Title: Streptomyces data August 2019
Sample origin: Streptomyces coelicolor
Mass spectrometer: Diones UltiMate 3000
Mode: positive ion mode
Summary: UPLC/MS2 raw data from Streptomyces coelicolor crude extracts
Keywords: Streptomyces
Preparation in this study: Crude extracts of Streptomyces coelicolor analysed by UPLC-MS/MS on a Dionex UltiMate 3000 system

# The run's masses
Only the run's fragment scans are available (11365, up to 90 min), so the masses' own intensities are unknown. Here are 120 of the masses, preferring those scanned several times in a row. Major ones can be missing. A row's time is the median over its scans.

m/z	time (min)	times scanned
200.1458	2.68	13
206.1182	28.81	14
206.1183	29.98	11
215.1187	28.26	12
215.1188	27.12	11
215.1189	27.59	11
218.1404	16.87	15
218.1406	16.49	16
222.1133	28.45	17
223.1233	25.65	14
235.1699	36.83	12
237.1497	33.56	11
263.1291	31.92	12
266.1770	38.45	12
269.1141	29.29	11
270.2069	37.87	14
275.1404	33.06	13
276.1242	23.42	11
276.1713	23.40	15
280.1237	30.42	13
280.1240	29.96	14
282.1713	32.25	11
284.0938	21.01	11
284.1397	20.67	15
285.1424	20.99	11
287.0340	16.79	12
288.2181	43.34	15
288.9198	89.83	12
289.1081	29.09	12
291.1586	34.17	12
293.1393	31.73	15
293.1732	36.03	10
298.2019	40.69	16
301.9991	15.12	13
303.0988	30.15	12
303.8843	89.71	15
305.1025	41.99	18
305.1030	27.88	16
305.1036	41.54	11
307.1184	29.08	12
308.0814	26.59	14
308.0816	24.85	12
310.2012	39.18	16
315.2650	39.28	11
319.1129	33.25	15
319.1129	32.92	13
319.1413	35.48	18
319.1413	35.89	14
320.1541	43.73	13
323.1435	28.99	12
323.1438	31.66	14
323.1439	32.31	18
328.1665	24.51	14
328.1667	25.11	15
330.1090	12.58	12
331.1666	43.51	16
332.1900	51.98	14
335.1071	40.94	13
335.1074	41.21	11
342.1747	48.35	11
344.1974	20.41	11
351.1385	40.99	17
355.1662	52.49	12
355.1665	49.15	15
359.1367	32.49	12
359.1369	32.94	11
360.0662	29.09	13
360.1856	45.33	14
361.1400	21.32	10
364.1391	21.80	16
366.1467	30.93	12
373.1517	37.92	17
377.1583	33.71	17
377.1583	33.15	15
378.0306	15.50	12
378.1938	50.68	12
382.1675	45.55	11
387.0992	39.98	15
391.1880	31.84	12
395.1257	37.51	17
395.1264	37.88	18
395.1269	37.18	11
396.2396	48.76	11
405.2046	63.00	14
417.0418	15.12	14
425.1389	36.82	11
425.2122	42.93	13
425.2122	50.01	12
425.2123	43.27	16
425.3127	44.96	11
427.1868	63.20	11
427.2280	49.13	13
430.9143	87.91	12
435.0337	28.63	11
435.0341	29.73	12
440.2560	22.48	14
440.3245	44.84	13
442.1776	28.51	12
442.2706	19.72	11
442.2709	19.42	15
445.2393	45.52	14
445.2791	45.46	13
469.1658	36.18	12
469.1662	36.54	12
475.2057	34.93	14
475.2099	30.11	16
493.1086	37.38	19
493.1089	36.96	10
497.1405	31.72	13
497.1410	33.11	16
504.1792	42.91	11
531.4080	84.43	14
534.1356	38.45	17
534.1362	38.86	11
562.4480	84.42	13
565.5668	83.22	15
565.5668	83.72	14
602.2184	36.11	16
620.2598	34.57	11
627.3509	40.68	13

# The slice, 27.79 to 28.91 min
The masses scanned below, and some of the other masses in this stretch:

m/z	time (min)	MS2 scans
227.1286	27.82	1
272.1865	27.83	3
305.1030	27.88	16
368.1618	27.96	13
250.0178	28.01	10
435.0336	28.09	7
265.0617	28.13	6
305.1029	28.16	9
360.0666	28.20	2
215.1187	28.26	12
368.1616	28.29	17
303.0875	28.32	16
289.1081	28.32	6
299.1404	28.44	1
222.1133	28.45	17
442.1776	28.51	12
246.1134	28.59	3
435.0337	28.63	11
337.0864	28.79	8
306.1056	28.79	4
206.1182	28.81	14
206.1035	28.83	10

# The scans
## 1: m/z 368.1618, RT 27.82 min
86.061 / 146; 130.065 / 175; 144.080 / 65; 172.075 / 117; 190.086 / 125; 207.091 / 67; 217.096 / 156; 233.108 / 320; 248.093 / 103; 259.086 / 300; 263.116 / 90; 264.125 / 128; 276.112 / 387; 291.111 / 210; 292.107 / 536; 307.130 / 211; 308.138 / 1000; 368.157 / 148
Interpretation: C20H22N3O4+; most likely C20H21N3O4 as [M+H]+. No structure assigned.
Annotated peaks:
  m/z 86.061 C4H8NO+
  m/z 130.065 C9H8N+
  m/z 144.080 C10H10N+
  m/z 172.075 C11H10NO+ loss of C9H12N2O3
  m/z 190.086 C11H12NO2+ loss of C9H10N2O2
  m/z 207.091 C14H11N2+ loss of C6H11NO4
  m/z 217.096 C12H13N2O2+ loss of C8H9NO2
  m/z 233.108 C16H13N2+ loss of C4H9NO4
  m/z 248.093 C13H14NO4+ loss of C7H8N2
  m/z 259.086 C17H11N2O+
  m/z 263.116 C17H15N2O+ loss of C3H7NO3
  m/z 276.112 C17H14N3O+ loss of C3H8O3
  m/z 291.111 C18H15N2O2+ loss of C2H7NO2
  m/z 292.107 C17H14N3O2+ loss of C3H8O2
  m/z 308.138 C18H18N3O2+ loss of C2H4O2
  m/z 368.157 precursor

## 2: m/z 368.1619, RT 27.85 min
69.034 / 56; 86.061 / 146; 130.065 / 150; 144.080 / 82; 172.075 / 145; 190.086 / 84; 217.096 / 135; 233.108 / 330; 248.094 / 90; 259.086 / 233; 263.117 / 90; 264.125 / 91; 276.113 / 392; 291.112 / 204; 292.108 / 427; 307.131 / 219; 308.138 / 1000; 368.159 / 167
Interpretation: C20H22N3O4+; most likely C20H21N3O4 as [M+H]+. No structure assigned.
Annotated peaks:
  m/z 69.034 C4H5O+
  m/z 86.061 C4H8NO+
  m/z 130.065 C9H8N+
  m/z 144.080 C10H10N+
  m/z 172.075 C11H10NO+ loss of C9H12N2O3
  m/z 190.086 C11H12NO2+ loss of C9H10N2O2
  m/z 217.096 C12H13N2O2+ loss of C8H9NO2
  m/z 233.108 C16H13N2+ loss of C4H9NO4
  m/z 259.086 C17H11N2O+
  m/z 263.117 C17H15N2O+ loss of C3H7NO3
  m/z 276.113 C17H14N3O+ loss of C3H8O3
  m/z 291.112 C18H15N2O2+ loss of C2H7NO2
  m/z 292.108 C17H14N3O2+ loss of C3H8O2
  m/z 308.138 C18H18N3O2+ loss of C2H4O2
  m/z 368.159 precursor

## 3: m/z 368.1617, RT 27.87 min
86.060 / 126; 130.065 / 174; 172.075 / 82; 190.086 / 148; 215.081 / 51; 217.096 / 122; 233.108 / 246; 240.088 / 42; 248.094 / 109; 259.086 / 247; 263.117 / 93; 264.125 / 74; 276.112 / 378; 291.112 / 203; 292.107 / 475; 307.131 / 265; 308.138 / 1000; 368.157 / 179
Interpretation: C20H22N3O4+; most likely C20H21N3O4 as [M+H]+. No structure assigned.
Annotated peaks:
  m/z 86.060 C4H8NO+
  m/z 130.065 C9H8N+
  m/z 172.075 C11H10NO+ loss of C9H12N2O3
  m/z 190.086 C11H12NO2+ loss of C9H10N2O2
  m/z 215.081 C12H11N2O2+ loss of C8H11NO2
  m/z 217.096 C12H13N2O2+ loss of C8H9NO2
  m/z 233.108 C16H13N2+ loss of C4H9NO4
  m/z 259.086 C17H11N2O+
  m/z 263.117 C17H15N2O+ loss of C3H7NO3
  m/z 276.112 C17H14N3O+ loss of C3H8O3
  m/z 291.112 C18H15N2O2+ loss of C2H7NO2
  m/z 292.107 C17H14N3O2+ loss of C3H8O2
  m/z 308.138 C18H18N3O2+ loss of C2H4O2
  m/z 368.157 precursor

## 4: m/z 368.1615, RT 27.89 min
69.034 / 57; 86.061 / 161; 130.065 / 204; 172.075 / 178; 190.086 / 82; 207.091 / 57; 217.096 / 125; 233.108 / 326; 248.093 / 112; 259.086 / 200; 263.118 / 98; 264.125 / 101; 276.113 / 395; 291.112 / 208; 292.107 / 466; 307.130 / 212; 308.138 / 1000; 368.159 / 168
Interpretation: C20H22N3O4+; most likely C20H21N3O4 as [M+H]+. No structure assigned.
Annotated peaks:
  m/z 69.034 C4H5O+
  m/z 86.061 C4H8NO+
  m/z 130.065 C9H8N+
  m/z 172.075 C11H10NO+ loss of C9H12N2O3
  m/z 190.086 C11H12NO2+ loss of C9H10N2O2
  m/z 207.091 C14H11N2+ loss of C6H11NO4
  m/z 217.096 C12H13N2O2+ loss of C8H9NO2
  m/z 233.108 C16H13N2+ loss of C4H9NO4
  m/z 248.093 C13H14NO4+ loss of C7H8N2
  m/z 259.086 C17H11N2O+
  m/z 263.118 C17H15N2O+ loss of C3H7NO3
  m/z 276.113 C17H14N3O+ loss of C3H8O3
  m/z 291.112 C18H15N2O2+ loss of C2H7NO2
  m/z 292.107 C17H14N3O2+ loss of C3H8O2
  m/z 308.138 C18H18N3O2+ loss of C2H4O2
  m/z 368.159 precursor

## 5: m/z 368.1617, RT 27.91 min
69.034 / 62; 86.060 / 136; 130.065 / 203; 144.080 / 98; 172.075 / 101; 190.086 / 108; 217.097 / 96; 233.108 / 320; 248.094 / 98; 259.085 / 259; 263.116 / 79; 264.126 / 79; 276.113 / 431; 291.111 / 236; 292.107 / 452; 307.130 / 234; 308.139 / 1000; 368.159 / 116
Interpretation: C20H22N3O4+; most likely C20H21N3O4 as [M+H]+. No structure assigned.
Annotated peaks:
  m/z 69.034 C4H5O+
  m/z 86.060 C4H8NO+
  m/z 130.065 C9H8N+
  m/z 144.080 C10H10N+
  m/z 172.075 C11H10NO+ loss of C9H12N2O3
  m/z 190.086 C11H12NO2+ loss of C9H10N2O2
  m/z 217.097 C12H13N2O2+ loss of C8H9NO2
  m/z 233.108 C16H13N2+ loss of C4H9NO4
  m/z 259.085 C17H11N2O+
  m/z 263.116 C17H15N2O+ loss of C3H7NO3
  m/z 276.113 C17H14N3O+ loss of C3H8O3
  m/z 291.111 C18H15N2O2+ loss of C2H7NO2
  m/z 292.107 C17H14N3O2+ loss of C3H8O2
  m/z 308.139 C18H18N3O2+ loss of C2H4O2
  m/z 368.159 precursor

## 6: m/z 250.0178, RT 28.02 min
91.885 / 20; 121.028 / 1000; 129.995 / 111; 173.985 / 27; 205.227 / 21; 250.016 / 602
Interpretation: Tentative composition C11H8NO4S+.
Annotated peaks:
  m/z 121.028 C7H5O2+ loss of C4H3NO2S
  m/z 129.995 C4H4NO2S+ loss of C7H4O2
  m/z 250.016 precursor

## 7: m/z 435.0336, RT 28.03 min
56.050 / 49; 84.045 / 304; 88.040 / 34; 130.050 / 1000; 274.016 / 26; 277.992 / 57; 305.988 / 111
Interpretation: Precursor loses C5H7NO3 to 305.988. By mass alone: 130.050 C5H8NO3+, 84.045 C4H6NO+. Commonly read as 84.045 (glutamate or glutamine fragment), though other structures fit.

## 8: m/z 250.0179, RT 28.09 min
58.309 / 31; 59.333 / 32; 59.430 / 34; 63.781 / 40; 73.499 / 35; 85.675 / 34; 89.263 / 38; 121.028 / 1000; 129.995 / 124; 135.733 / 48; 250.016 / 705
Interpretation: C11H8NO4S+; most likely C11H7NO4S as [M+H]+. No structure assigned.
Candidates for C11H7NO4S [M+H]+, with the chance of each:
  8% O=C(O)c1csc(C(=O)c2ccc(O)cc2)n1 (in silico)
  4% O=C(O)c1csc(C(=O)c2ccccc2O)n1 (in silico)
  88% not listed
Annotated peaks:
  m/z 121.028 C7H5O2+ loss of C4H3NO2S
  m/z 129.995 C4H4NO2S+ loss of C7H4O2
  m/z 250.016 precursor

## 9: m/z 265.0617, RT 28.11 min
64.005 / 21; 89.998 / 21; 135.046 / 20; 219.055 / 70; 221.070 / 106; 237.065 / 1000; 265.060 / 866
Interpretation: C15H9N2O3+; most likely C15H8N2O3 as [M+H]+. No structure assigned. Likely class: Indolonaphthyridine alkaloids.
Candidates for C15H8N2O3 [M+H]+, with the chance of each:
  43% O=C(O)c1cc2c3ccccc3n3c(=O)ccc(n1)c23
  14% O=C1C(O)=Cc2ccnc3c2c1nc1ccc(O)cc13
  43% not listed
Annotated peaks:
  m/z 221.070 C14H9N2O+ loss of CO2
  m/z 237.065 C14H9N2O2+ loss of CO
  m/z 265.060 precursor

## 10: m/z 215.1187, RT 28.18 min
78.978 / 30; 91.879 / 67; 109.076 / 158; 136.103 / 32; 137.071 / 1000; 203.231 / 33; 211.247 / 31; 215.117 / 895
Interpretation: C13H15N2O+; most likely C13H14N2O as [M+H]+. No structure assigned.
Candidates for C13H14N2O [M+H]+, with the chance of each:
  15% Butrepyrazinone, Cc1nc(Cc2ccccc2)c(=O)[nH]c1C
  3% 2-amino-3-benzyl-6-methyl-1H-pyridin-4-one, Cc1cc(=O)c(Cc2ccccc2)c(N)[nH]1
  82% not listed
Annotated peaks:
  m/z 109.076 C6H9N2+ loss of C7H6O
  m/z 137.071 C7H9N2O+ loss of C6H6
  m/z 215.117 precursor

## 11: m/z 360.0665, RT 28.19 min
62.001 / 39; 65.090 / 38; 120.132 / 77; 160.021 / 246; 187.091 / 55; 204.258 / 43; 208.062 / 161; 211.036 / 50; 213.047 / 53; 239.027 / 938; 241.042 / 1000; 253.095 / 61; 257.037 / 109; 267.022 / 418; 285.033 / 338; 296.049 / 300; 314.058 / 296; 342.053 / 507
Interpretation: [M+H]+ of C16H13N3O5S, probably Indolokine A8, O=C(O)CNC(=O)C1=NC(C(=O)O)=C(c2c[nH]c3ccccc23)SC1. Likely class: Carboxylic acids and derivatives.
Candidates for C16H13N3O5S [M+H]+, with the chance of each:
  73% Indolokine A8, O=C(O)CNC(=O)C1=NC(C(=O)O)=C(c2c[nH]c3ccccc23)SC1
  27% not listed
Annotated peaks:
  m/z 160.021 C9H6NS+
  m/z 208.062 C10H10NO4+ loss of C6H4N2OS
  m/z 213.047 C12H9N2S+ loss of C4H5NO5
  m/z 239.027 C13H7N2OS+ loss of C3H7NO4
  m/z 241.042 C13H9N2OS+ loss of C3H5NO4
  m/z 253.095 C15H13N2O2+ loss of CHNO3S
  m/z 257.037 C13H9N2O2S+ from *C1=NC(C(=O)O)=C(c2c[nH]c3ccccc23)SC1
  m/z 285.033 C14H9N2O3S+ from *C(=O)C1=NC(C(=O)O)=C(c2c[nH]c3ccccc23)SC1
  m/z 296.049 C15H10N3O2S+ loss of CH2O2 + H2O
  m/z 314.058 C15H12N3O3S+ loss of CH2O2
  m/z 342.053 C16H12N3O4S+ loss of H2O

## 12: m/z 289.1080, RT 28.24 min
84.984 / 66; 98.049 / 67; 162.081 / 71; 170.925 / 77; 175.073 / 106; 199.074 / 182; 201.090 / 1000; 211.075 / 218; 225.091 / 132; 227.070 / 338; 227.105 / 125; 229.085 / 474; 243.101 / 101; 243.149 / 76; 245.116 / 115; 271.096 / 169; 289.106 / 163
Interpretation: Composition C16H17O5+; not identified further.
Candidates for C16H16O5 [M+H]+, with the chance of each:
  18% 5-Deoxodihydrokalafungin, CC1OC(CC(=O)O)CC2=C1C(=O)c1c(O)cccc1C2
  82% not listed
Annotated peaks:
  m/z 175.073 C11H11O2+ loss of C5H6O3
  m/z 199.074 C13H11O2+ loss of C3H6O3
  m/z 201.090 C13H13O2+ loss of C3H4O3
  m/z 211.075 C14H11O2+ loss of C2H6O3
  m/z 225.091 C15H13O2+ loss of CH2O2 + H2O
  m/z 227.070 C14H11O3+ loss of C2H6O2
  m/z 227.105 C15H15O2+ loss of CH2O3
  m/z 229.085 C14H13O3+ loss of C2H4O2
  m/z 243.101 C15H15O3+ loss of CH2O2
  m/z 245.116 C15H17O3+ loss of CO2
  m/z 271.096 C16H15O4+ loss of H2O
  m/z 289.106 precursor

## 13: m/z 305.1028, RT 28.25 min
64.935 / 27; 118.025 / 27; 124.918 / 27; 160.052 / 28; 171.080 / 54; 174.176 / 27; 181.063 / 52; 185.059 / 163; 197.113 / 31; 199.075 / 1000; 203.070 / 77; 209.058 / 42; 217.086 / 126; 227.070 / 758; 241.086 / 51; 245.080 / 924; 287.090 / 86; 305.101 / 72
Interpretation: C16H17O6+; most likely C16H16O6 as [M+H]+. No structure assigned.
Candidates for C16H16O6 [M+H]+, with the chance of each:
  10% CC1(O)OC(CC(=O)O)CC2=Cc3cccc(O)c3C(=O)C21
  90% not listed
Annotated peaks:
  m/z 171.080 C12H11O+ loss of C4H6O5
  m/z 181.063 C13H9O+ loss of C3H8O5
  m/z 185.059 C12H9O2+ loss of C4H8O4
  m/z 199.075 C13H11O2+ loss of C3H6O4
  m/z 203.070 C12H11O3+ loss of C4H6O3
  m/z 209.058 C14H9O2+
  m/z 217.086 C13H13O3+ loss of C3H4O3
  m/z 227.070 C14H11O3+ loss of C2H6O3
  m/z 241.086 C15H13O3+ loss of CH2O2 + H2O
  m/z 245.080 C14H13O4+ loss of C2H4O2
  m/z 287.090 C16H15O5+ loss of H2O
  m/z 305.101 precursor

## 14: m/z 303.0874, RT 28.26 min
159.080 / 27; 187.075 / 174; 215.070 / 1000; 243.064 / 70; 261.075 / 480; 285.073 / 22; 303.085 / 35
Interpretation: C16H15O6+; most likely C16H14O6 as [M+H]+. No structure assigned.
Annotated peaks:
  m/z 187.075 C12H11O2+ loss of C4H4O4
  m/z 215.070 C13H11O3+ loss of C3H4O3
  m/z 243.064 C14H11O4+ loss of C2H4O2
  m/z 261.075 C14H13O5+ loss of C2H2O
  m/z 303.085 precursor

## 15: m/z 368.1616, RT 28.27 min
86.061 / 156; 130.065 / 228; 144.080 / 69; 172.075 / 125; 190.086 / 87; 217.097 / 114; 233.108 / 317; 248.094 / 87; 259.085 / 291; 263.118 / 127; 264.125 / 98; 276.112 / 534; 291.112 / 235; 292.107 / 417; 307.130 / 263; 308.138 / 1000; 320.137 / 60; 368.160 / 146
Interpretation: C20H22N3O4+; most likely C20H21N3O4 as [M+H]+. No structure assigned.
Annotated peaks:
  m/z 86.061 C4H8NO+
  m/z 130.065 C9H8N+
  m/z 144.080 C10H10N+
  m/z 172.075 C11H10NO+ loss of C9H12N2O3
  m/z 190.086 C11H12NO2+ loss of C9H10N2O2
  m/z 217.097 C12H13N2O2+ loss of C8H9NO2
  m/z 233.108 C16H13N2+ loss of C4H9NO4
  m/z 259.085 C17H11N2O+
  m/z 263.118 C17H15N2O+ loss of C3H7NO3
  m/z 264.125 C14H18NO4+ loss of C6H4N2
  m/z 276.112 C17H14N3O+ loss of C3H8O3
  m/z 291.112 C18H15N2O2+ loss of C2H7NO2
  m/z 292.107 C17H14N3O2+ loss of C3H8O2
  m/z 308.138 C18H18N3O2+ loss of C2H4O2
  m/z 320.137 C19H18N3O2+ loss of CH4O2
  m/z 368.160 precursor

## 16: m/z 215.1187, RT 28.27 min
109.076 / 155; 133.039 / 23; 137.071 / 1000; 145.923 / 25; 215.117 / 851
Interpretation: C13H15N2O+; most likely C13H14N2O as [M+H]+. No structure assigned.
Candidates for C13H14N2O [M+H]+, with the chance of each:
  47% Butrepyrazinone, Cc1nc(Cc2ccccc2)c(=O)[nH]c1C
  10% 2-amino-3-benzyl-6-methyl-1H-pyridin-4-one, Cc1cc(=O)c(Cc2ccccc2)c(N)[nH]1
  43% not listed
Annotated peaks:
  m/z 109.076 C6H9N2+ loss of C7H6O
  m/z 137.071 C7H9N2O+ loss of C6H6
  m/z 215.117 precursor

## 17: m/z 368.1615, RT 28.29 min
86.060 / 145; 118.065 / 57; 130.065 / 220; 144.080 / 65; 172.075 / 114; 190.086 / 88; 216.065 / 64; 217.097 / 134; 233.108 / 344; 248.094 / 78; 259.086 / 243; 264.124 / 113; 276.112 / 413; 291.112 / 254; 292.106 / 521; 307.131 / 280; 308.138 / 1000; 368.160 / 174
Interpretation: C20H22N3O4+; most likely C20H21N3O4 as [M+H]+. No structure assigned.
Annotated peaks:
  m/z 86.060 C4H8NO+
  m/z 118.065 C8H8N+
  m/z 130.065 C9H8N+
  m/z 144.080 C10H10N+
  m/z 172.075 C11H10NO+ loss of C9H12N2O3
  m/z 190.086 C11H12NO2+ loss of C9H10N2O2
  m/z 216.065 C12H10NO3+ loss of C8H12N2O
  m/z 217.097 C12H13N2O2+ loss of C8H9NO2
  m/z 233.108 C16H13N2+ loss of C4H9NO4
  m/z 259.086 C17H11N2O+
  m/z 264.124 C14H18NO4+ loss of C6H4N2
  m/z 276.112 C17H14N3O+ loss of C3H8O3
  m/z 291.112 C18H15N2O2+ loss of C2H7NO2
  m/z 292.106 C17H14N3O2+ loss of C3H8O2
  m/z 308.138 C18H18N3O2+ loss of C2H4O2
  m/z 368.160 precursor

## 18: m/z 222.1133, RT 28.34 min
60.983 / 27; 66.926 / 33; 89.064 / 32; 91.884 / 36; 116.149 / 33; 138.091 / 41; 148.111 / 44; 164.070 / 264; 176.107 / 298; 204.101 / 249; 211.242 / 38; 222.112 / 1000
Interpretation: C12H16NO3+; most likely C12H15NO3 as [M+H]+. No structure assigned.
Annotated peaks:
  m/z 138.091 C8H12NO+ loss of C4H4O2
  m/z 148.111 C10H14N+ loss of C2H2O3
  m/z 164.070 C9H10NO2+ loss of C3H6O
  m/z 176.107 C11H14NO+ loss of CH2O2
  m/z 204.101 C12H14NO2+ loss of H2O
  m/z 222.112 precursor

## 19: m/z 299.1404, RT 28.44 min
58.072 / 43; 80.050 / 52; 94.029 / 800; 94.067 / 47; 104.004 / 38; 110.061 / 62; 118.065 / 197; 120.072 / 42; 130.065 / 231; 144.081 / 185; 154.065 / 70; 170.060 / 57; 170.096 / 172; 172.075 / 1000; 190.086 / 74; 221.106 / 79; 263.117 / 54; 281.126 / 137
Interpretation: C17H19N2O3+; most likely C17H18N2O3 as [M+H]+. No structure assigned.
Annotated peaks:
  m/z 80.050 C5H6N+
  m/z 94.029 C5H4NO+
  m/z 110.061 C6H8NO+ loss of C11H11NO2
  m/z 118.065 C8H8N+ loss of C9H11NO3
  m/z 130.065 C9H8N+ loss of C8H11NO3
  m/z 144.081 C10H10N+ loss of C7H9NO3
  m/z 154.065 C11H8N+ loss of C6H11NO3
  m/z 170.060 C11H8NO+ loss of C6H11NO2
  m/z 170.096 C12H12N+ loss of C5H7NO3
  m/z 172.075 C11H10NO+ loss of C6H9NO2
  m/z 190.086 C11H12NO2+ loss of C6H7NO
  m/z 221.106 C15H13N2+ loss of C2H6O3
  m/z 263.117 C17H15N2O+ loss of 2 H2O
  m/z 281.126 C17H17N2O2+ loss of H2O

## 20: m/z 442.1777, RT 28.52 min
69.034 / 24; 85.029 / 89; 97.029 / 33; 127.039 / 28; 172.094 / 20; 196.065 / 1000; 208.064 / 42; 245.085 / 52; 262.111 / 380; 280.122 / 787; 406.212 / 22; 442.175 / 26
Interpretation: Precursor loses C6H10O5 to 280.122, C6H12O6 to 262.111. By mass alone: 85.029 C4H5O2+. Tentative formulas, best first: C26H24N3O4+ 0.21.

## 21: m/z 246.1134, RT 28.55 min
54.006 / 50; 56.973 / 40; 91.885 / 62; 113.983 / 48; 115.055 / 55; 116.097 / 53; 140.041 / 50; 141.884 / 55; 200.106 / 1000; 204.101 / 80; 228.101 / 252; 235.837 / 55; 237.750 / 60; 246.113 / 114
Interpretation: Composition C14H16NO3+; not identified further. This scan alone may not settle the call.
Annotated peaks:
  m/z 115.055 C9H7+ loss of C5H9NO3
  m/z 200.106 C13H14NO+ loss of CH2O2
  m/z 204.101 C12H14NO2+ loss of C2H2O
  m/z 228.101 C14H14NO2+ loss of H2O
  m/z 246.113 precursor

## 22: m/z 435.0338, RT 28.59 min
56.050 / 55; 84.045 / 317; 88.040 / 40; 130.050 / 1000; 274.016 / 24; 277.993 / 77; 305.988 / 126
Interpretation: Precursor loses C5H7NO3 to 305.988. By mass alone: 130.050 C5H8NO3+, 84.045 C4H6NO+, 56.050 C3H6N+. Commonly read as 84.045 (glutamate or glutamine fragment), though other structures fit.

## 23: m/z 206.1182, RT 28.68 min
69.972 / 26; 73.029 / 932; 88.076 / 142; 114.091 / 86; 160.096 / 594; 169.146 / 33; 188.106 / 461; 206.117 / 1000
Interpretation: Tentative composition C12H16NO2+.
Annotated peaks:
  m/z 73.029 C3H5O2+ loss of C9H11N
  m/z 88.076 C4H10NO+ loss of C8H6O
  m/z 114.091 C6H12NO+ loss of C6H4O
  m/z 188.106 C12H14NO+ loss of H2O
  m/z 206.117 precursor

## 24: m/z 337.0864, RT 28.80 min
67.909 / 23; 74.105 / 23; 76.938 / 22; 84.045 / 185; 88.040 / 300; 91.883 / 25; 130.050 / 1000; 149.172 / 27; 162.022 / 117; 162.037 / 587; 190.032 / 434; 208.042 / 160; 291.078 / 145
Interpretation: C15H17N2O5S+; most likely C15H16N2O5S as [M+H]+. No structure assigned. Likely class: Carboxylic acids and derivatives.
Annotated peaks:
  m/z 84.045 C4H6NO+
  m/z 88.040 C3H6NO2+
  m/z 130.050 C5H8NO3+
  m/z 162.022 C5H8NO3S+ loss of C10H9NO2
  m/z 162.037 C9H8NS+ loss of C6H9NO5
  m/z 190.032 C10H8NOS+ loss of C5H9NO4
  m/z 208.042 C10H10NO2S+ loss of C5H7NO3
  m/z 291.078 C14H15N2O3S+ loss of CH2O2

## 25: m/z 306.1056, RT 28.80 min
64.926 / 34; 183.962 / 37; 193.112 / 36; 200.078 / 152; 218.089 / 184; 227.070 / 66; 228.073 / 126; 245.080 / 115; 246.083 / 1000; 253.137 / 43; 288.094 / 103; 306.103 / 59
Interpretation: Precursor loses H2O to 288.094, C2H4O2 to 246.083.

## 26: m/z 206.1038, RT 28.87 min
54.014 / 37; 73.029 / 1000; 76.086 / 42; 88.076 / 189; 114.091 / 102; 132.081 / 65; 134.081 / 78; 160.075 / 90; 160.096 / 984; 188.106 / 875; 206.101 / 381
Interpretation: C8H16NO5+; most likely C8H15NO5 as [M+H]+. No structure assigned. Likely class: Carboxylic acids and derivatives.
Candidates for C8H15NO5 [M+H]+, with the chance of each:
  12% O=COCCN(CCO)CCOC=O (in silico)
  88% not listed
Annotated peaks:
  m/z 73.029 C3H5O2+ loss of C5H11NO3
  m/z 88.076 C4H10NO+ loss of C4H6O4
  m/z 114.091 C6H12NO+ loss of C2H4O4
  m/z 134.081 C5H12NO3+ loss of C3H4O2
  m/z 160.096 C7H14NO3+ loss of CH2O2
  m/z 206.101 precursor

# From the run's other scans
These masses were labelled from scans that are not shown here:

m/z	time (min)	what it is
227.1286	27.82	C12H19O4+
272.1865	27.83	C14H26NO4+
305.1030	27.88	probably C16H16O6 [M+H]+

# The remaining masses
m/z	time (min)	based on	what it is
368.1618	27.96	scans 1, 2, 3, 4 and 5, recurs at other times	probably C20H21N3O4 [M+H]+ (perhaps background, or a peak's tail)
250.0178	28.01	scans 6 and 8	probably C11H7NO4S [M+H]+
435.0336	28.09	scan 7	not assigned
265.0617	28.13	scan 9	probably C15H8N2O3 [M+H]+
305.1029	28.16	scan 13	probably C16H16O6 [M+H]+
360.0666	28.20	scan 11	likely Indolokine A8, C16H13N3O5S [M+H]+
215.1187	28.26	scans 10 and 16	probably C13H14N2O [M+H]+
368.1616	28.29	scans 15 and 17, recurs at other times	probably C20H21N3O4 [M+H]+ (perhaps background, or a peak's tail)
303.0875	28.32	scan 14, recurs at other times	probably C16H14O6 [M+H]+ (perhaps background, or a peak's tail)
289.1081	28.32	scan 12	C16H17O5+
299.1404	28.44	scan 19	probably C17H18N2O3 [M+H]+
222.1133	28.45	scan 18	probably C12H15NO3 [M+H]+
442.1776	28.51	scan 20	not assigned
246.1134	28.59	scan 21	probably C14H16NO3+
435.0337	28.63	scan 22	not assigned
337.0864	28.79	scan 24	probably C15H16N2O5S [M+H]+
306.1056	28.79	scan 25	not assigned
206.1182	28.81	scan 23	tentatively C12H16NO2+
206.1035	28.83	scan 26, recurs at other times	probably C8H15NO5 [M+H]+ (perhaps background, or a peak's tail)